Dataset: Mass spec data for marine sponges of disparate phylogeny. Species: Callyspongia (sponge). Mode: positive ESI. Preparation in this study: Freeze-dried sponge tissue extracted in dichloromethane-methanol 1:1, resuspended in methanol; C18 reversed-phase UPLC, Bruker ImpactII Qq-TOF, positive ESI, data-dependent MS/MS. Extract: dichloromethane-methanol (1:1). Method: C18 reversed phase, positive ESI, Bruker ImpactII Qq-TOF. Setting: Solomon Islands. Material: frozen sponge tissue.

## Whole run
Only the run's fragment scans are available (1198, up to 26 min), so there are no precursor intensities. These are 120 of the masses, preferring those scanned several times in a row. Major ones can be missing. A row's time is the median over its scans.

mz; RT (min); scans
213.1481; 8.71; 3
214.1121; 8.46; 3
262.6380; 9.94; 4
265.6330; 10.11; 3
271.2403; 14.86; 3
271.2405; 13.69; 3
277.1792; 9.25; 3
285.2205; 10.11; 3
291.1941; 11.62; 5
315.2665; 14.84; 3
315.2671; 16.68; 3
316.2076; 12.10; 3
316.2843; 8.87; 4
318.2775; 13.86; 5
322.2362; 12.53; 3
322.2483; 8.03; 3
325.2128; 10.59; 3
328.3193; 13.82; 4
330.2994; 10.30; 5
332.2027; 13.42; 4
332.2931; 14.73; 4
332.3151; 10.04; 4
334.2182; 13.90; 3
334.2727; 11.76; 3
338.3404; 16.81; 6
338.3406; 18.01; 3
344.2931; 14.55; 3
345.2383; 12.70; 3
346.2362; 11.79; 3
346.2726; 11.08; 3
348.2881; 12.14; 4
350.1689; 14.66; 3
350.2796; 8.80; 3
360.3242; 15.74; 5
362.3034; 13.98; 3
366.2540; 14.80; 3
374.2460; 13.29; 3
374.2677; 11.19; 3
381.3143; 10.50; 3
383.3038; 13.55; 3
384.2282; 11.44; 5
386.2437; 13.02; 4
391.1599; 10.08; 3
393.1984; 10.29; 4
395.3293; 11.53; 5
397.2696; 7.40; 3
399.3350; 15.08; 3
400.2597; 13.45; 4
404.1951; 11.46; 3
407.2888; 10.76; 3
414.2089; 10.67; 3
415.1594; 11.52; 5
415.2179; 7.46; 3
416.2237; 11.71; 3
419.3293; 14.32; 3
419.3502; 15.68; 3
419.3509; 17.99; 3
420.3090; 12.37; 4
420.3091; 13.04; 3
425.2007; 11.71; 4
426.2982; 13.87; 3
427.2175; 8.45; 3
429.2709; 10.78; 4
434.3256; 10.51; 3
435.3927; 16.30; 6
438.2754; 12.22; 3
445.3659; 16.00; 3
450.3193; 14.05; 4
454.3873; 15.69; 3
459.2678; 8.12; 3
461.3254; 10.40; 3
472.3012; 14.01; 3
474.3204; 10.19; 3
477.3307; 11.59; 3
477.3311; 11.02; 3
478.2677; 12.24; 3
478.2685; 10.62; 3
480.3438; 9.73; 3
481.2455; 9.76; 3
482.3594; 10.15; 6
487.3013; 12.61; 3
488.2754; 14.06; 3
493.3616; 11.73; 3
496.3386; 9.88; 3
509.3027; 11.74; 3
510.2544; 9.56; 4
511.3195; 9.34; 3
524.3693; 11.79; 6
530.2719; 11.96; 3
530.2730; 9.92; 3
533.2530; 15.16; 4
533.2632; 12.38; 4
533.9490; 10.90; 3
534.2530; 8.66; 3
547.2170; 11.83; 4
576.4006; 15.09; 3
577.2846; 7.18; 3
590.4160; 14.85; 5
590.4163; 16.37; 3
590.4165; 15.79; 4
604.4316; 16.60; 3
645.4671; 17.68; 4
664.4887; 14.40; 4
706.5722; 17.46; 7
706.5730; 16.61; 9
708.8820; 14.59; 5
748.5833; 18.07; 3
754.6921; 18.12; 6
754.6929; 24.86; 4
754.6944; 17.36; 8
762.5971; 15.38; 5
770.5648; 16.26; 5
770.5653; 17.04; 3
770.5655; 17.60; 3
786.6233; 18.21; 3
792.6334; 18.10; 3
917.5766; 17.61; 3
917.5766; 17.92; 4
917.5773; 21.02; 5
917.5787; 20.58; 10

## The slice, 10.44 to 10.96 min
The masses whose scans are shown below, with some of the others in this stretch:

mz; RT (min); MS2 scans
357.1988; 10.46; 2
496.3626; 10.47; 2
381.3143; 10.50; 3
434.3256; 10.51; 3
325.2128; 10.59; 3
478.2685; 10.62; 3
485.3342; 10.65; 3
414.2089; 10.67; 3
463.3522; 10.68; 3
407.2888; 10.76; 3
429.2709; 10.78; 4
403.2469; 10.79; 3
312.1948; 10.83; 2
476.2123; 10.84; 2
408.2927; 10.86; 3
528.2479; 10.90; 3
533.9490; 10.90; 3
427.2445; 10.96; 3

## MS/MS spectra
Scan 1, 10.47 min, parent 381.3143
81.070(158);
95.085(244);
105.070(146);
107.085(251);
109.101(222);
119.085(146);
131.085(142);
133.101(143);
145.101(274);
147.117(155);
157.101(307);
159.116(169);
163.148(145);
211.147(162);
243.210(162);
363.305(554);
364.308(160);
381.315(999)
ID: Assigned ions: 363.305 C27H39+, 157.101 C12H13+, 145.101 C11H13+, 109.101 C8H13+, 107.085 C8H11+, 95.085 C7H11+. Ion formula C27H41O+; adduct and structure open. Class: Steroids and steroid derivatives.
Possible structures for C27H44O3 [M+H-2H2O]+ (probability):
  CC(CC=CC(C)(C)O)C1CCC2C3CC=C4CC(O)CC(O)C4(C)C3CCC12C: 0.10
  Calcitriol, C=C1C(=CC=C2CCCC3(C)C2CCC3C(C)CCCC(C)(C)O)CC(O)CC1O: 0.07
  not listed: 0.83

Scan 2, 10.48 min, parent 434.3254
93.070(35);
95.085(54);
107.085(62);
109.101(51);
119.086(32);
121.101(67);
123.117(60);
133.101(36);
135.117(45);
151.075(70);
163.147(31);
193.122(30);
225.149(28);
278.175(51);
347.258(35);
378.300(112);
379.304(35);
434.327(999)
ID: Ion formula probably C26H44NO4+.

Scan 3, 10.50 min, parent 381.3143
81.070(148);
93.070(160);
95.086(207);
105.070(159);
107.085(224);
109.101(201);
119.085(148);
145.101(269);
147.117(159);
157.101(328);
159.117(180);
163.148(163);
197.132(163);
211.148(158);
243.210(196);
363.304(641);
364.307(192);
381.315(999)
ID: Fragment formulas: 363.304 C27H39+, 157.101 C12H13+, 145.101 C11H13+, 107.085 C8H11+. Ion formula C27H41O+; adduct and structure open. Class: Steroids and steroid derivatives.
Possible structures for C27H44O3 [M+H-2H2O]+ (probability):
  CC(CC=CC(C)(C)O)C1CCC2C3CC=C4CC(O)CC(O)C4(C)C3CCC12C: 0.10
  Calcitriol, C=C1C(=CC=C2CCCC3(C)C2CCC3C(C)CCCC(C)(C)O)CC(O)CC1O: 0.07
  not listed: 0.83

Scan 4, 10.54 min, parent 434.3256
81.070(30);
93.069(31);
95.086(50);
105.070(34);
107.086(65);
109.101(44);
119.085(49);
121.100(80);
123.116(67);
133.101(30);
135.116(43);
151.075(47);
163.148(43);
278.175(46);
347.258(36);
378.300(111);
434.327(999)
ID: Assigned product ions: 378.300 C23H40NO3+, 123.116 C9H15+, 121.100 C9H13+. Ion formula probably C26H44NO4+.

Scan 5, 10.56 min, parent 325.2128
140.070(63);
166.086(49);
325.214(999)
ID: Ion formula C20H30NaO2+; adduct and structure open. This ion alone may not settle the call.

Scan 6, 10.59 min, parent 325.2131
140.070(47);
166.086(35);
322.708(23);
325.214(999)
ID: Ion formula probably C20H30NaO2+. This ion alone may not settle the call.

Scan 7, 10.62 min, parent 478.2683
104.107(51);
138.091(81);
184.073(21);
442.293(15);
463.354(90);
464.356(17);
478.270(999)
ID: Mass differences fit HCl to 442.293. By mass alone: 138.091 C8H12NO+, 104.107 C5H14NO+. Possible markers: 104.107 (choline).

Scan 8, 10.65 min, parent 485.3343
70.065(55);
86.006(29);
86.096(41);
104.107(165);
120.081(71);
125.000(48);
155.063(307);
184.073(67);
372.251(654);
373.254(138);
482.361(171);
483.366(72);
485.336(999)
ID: Ion formula C27H46N2NaO4+; adduct and structure open. This ion alone may not settle the call.

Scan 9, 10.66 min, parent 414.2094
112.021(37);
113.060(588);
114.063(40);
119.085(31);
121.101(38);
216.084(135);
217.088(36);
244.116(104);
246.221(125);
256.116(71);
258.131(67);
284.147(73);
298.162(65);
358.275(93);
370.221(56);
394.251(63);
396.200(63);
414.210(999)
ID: Tentative formulas, best first: C24H32NO3S+ 0.29. Mass differences fit H2O to 396.200. By mass alone: 121.101 C9H13+, 119.085 C9H11+, 113.060 C6H9O2+.

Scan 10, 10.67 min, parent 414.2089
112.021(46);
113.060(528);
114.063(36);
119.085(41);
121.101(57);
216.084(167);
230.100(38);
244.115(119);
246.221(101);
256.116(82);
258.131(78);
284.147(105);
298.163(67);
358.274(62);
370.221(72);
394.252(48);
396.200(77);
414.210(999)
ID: Tentative formulas, best first: C24H32NO3S+ 0.47. Mass differences fit H2O to 396.200, CO2 to 370.221. By mass alone: 121.101 C9H13+, 119.085 C9H11+, 113.060 C6H9O2+.

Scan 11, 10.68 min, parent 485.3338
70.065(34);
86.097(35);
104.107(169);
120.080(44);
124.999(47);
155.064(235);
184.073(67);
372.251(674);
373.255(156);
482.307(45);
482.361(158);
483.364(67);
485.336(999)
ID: Ion formula C27H46N2NaO4+; adduct and structure open. This ion alone may not settle the call.

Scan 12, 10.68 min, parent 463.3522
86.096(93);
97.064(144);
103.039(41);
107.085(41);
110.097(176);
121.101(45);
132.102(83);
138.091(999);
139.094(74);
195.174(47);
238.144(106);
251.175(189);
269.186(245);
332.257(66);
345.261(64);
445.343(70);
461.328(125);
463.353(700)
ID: Assigned product ions: 269.186 C14H25N2O3+, 138.091 C8H12NO+. Ion formula C27H47N2O4+; adduct and structure open. Class: Peptidomimetics.

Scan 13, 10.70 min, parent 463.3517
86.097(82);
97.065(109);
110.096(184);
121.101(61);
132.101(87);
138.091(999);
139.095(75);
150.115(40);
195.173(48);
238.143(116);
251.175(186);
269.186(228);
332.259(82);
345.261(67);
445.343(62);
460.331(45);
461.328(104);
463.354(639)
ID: Assigned ions: 269.186 C14H25N2O3+, 251.175 C14H23N2O2+, 238.143 C13H20NO3+, 138.091 C8H12NO+, 110.096 C7H12N+, 97.065 C6H9O+. Ion formula C27H47N2O4+; adduct and structure open. Class: Peptidomimetics.

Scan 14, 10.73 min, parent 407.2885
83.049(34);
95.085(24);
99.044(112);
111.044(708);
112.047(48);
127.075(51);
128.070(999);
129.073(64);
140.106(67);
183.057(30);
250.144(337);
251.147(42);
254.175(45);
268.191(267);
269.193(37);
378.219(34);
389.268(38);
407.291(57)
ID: Assigned product ions: 268.191 C15H26NO3+, 250.144 C14H20NO3+, 140.106 C8H14NO+, 128.070 C6H10NO2+, 111.044 C6H7O2+, 99.044 C5H7O2+. Likely Ypaoamide B, COC(=CC(=O)N1C(=O)C=CC1CC(C)C)CCNC(=O)CCCCC(C)(C)C (C23H38N2O4, [M+H]+). Class: Carboxylic acids and derivatives.
Possible structures for C23H38N2O4 [M+H]+ (probability):
  Ypaoamide B, COC(=CC(=O)N1C(=O)C=CC1CC(C)C)CCNC(=O)CCCCC(C)(C)C: 0.74
  not listed: 0.26

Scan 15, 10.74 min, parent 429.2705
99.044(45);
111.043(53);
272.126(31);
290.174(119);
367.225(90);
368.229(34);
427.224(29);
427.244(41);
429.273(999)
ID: Appears at about the same time as scan 14, and the two masses fit one molecule, C23H38N2O4, as [M+H]+ there and [M+Na]+ here. Assigned ions: 290.174 C17H24NO3+, 272.126 C14H19NNaO3+, 111.043 C6H7O2+, 99.044 C5H7O2+. Likely Ypaoamide B, COC(=CC(=O)N1C(=O)C=CC1CC(C)C)CCNC(=O)CCCCC(C)(C)C (C23H38N2O4, [M+Na]+). Class: Carboxylic acids and derivatives.
Possible structures for C23H38N2O4 [M+Na]+ (probability):
  Ypaoamide B, COC(=CC(=O)N1C(=O)C=CC1CC(C)C)CCNC(=O)CCCCC(C)(C)C: 0.70
  not listed: 0.30

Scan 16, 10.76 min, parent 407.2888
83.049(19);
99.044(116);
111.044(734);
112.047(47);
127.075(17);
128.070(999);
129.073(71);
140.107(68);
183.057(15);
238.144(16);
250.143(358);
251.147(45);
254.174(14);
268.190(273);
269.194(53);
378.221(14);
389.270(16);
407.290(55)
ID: Fragments: 268.190 C15H26NO3+, 250.143 C14H20NO3+, 128.070 C6H10NO2+, 111.044 C6H7O2+. Likely Ypaoamide B, COC(=CC(=O)N1C(=O)C=CC1CC(C)C)CCNC(=O)CCCCC(C)(C)C (C23H38N2O4, [M+H]+). Class: Carboxylic acids and derivatives.
Possible structures for C23H38N2O4 [M+H]+ (probability):
  Ypaoamide B, COC(=CC(=O)N1C(=O)C=CC1CC(C)C)CCNC(=O)CCCCC(C)(C)C: 0.74
  not listed: 0.26

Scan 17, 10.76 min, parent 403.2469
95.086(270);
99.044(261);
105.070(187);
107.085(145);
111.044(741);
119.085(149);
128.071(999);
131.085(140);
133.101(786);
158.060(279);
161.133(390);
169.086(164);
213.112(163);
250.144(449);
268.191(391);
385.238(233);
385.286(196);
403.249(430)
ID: Mass differences fit H2O to 385.238. By mass alone: 161.133 C12H17+, 133.101 C10H13+, 128.071 C6H10NO2+, 111.044 C6H7O2+, 95.086 C7H11+.

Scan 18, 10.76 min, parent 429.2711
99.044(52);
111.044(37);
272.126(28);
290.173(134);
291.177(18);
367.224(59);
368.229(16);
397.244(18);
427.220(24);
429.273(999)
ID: Appears at about the same time as scan 14, and together they fit one molecule, C23H38N2O4, as [M+H]+ there and [M+Na]+ here. Fragment formulas: 397.244 C22H34N2NaO3+, 367.224 C22H32NaO3+, 272.126 C14H19NNaO3+, 111.044 C6H7O2+, 99.044 C5H7O2+. Likely Ypaoamide B, COC(=CC(=O)N1C(=O)C=CC1CC(C)C)CCNC(=O)CCCCC(C)(C)C (C23H38N2O4, [M+Na]+). Class: Carboxylic acids and derivatives.
Possible structures for C23H38N2O4 [M+Na]+ (probability):
  Ypaoamide B, COC(=CC(=O)N1C(=O)C=CC1CC(C)C)CCNC(=O)CCCCC(C)(C)C: 0.73
  not listed: 0.27

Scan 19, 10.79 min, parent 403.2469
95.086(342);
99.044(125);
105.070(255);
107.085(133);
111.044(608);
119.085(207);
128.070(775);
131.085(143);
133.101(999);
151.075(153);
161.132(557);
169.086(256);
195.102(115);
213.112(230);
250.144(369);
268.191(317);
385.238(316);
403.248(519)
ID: Peaks explained: 385.238 C24H33O4+, 169.086 C9H13O3+, 161.132 C12H17+, 133.101 C10H13+, 111.044 C6H7O2+, 95.086 C7H11+. Ion formula C24H35O5+; adduct and structure open.

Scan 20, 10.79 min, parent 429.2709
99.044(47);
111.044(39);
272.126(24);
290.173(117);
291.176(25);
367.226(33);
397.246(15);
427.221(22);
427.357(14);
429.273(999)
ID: Comes out with scan 14, and the two masses fit one molecule, C23H38N2O4, as [M+H]+ there and [M+Na]+ here. Assigned ions: 111.044 C6H7O2+, 99.044 C5H7O2+. Likely Ypaoamide B, COC(=CC(=O)N1C(=O)C=CC1CC(C)C)CCNC(=O)CCCCC(C)(C)C (C23H38N2O4, [M+Na]+). Class: Carboxylic acids and derivatives.
Possible structures for C23H38N2O4 [M+Na]+ (probability):
  Ypaoamide B, COC(=CC(=O)N1C(=O)C=CC1CC(C)C)CCNC(=O)CCCCC(C)(C)C: 0.73
  not listed: 0.27

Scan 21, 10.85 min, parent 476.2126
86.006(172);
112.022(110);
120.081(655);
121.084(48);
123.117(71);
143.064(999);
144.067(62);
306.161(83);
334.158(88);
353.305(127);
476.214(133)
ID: By mass alone: 123.117 C9H15+, 120.081 C8H10N+. Possible markers: 120.081 (phenylalanine immonium).

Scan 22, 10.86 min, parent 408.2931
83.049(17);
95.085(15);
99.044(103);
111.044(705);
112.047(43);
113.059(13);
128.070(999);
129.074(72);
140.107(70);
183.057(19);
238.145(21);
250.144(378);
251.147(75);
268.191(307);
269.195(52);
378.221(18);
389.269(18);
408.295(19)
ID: Tentative formulas, best first: C20H42NO7+ 0.47. By mass alone: 140.107 C8H14NO+, 128.070 C6H10NO2+, 111.044 C6H7O2+, 99.044 C5H7O2+.

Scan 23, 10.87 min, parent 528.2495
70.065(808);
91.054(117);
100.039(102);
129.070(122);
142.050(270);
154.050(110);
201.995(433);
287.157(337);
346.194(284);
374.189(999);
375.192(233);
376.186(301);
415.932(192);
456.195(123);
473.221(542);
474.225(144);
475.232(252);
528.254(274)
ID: By mass alone: 154.050 C7H8NO3+, 142.050 C6H8NO3+, 129.070 C10H9+, 91.054 C7H7+, 70.065 C4H8N+. Possible markers: 70.065 (proline immonium).

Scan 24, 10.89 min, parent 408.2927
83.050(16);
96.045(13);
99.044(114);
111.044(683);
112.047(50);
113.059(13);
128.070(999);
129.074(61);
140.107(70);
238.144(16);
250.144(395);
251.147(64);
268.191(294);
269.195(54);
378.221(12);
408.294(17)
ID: Tentative formulas, best first: C20H42NO7+ 0.47. By mass alone: 140.107 C8H14NO+, 128.070 C6H10NO2+, 111.044 C6H7O2+, 99.044 C5H7O2+.

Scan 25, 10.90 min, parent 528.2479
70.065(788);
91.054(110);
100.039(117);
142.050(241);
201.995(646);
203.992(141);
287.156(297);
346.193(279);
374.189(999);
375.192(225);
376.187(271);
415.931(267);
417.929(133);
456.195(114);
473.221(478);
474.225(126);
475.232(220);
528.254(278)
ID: Tentative formulas, best first: C29H39NO6P+ 0.15. By mass alone: 142.050 C6H8NO3+, 100.039 C4H6NO2+, 91.054 C7H7+, 70.065 C4H8N+. Possible markers: 70.065 (proline immonium).

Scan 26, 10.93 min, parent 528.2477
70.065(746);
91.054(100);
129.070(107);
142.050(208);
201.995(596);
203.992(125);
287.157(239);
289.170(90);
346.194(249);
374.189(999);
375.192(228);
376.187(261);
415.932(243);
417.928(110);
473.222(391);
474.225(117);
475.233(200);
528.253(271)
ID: By mass alone: 142.050 C6H8NO3+, 129.070 C10H9+, 91.054 C7H7+, 70.065 C4H8N+. Possible markers: 70.065 (proline immonium).

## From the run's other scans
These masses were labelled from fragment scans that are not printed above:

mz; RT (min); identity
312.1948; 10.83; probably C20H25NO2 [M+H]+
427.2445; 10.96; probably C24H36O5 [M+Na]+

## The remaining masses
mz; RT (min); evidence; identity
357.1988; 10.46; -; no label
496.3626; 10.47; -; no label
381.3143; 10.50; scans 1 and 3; C27H41O+
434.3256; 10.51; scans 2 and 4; tentatively C26H44NO4+
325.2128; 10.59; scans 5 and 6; probably C20H30NaO2+
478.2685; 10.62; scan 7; no label
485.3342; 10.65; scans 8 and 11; probably C27H46N2NaO4+
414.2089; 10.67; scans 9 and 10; no label
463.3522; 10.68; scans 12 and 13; C27H47N2O4+
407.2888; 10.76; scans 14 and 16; likely Ypaoamide B, C23H38N2O4 [M+H]+
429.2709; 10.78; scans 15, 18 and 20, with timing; probably [M+Na]+ of the molecule that gives 407.2888 (likely Ypaoamide B)
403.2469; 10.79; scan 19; C24H35O5+
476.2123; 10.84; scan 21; no label
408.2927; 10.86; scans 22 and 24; no label
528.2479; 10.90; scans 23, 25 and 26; no label
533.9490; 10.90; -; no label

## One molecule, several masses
- At 10.76 min, 2 masses probably come from one molecule, likely Ypaoamide B (C23H38N2O4): 407.2888 [M+H]+ and 429.2709 [M+Na]+.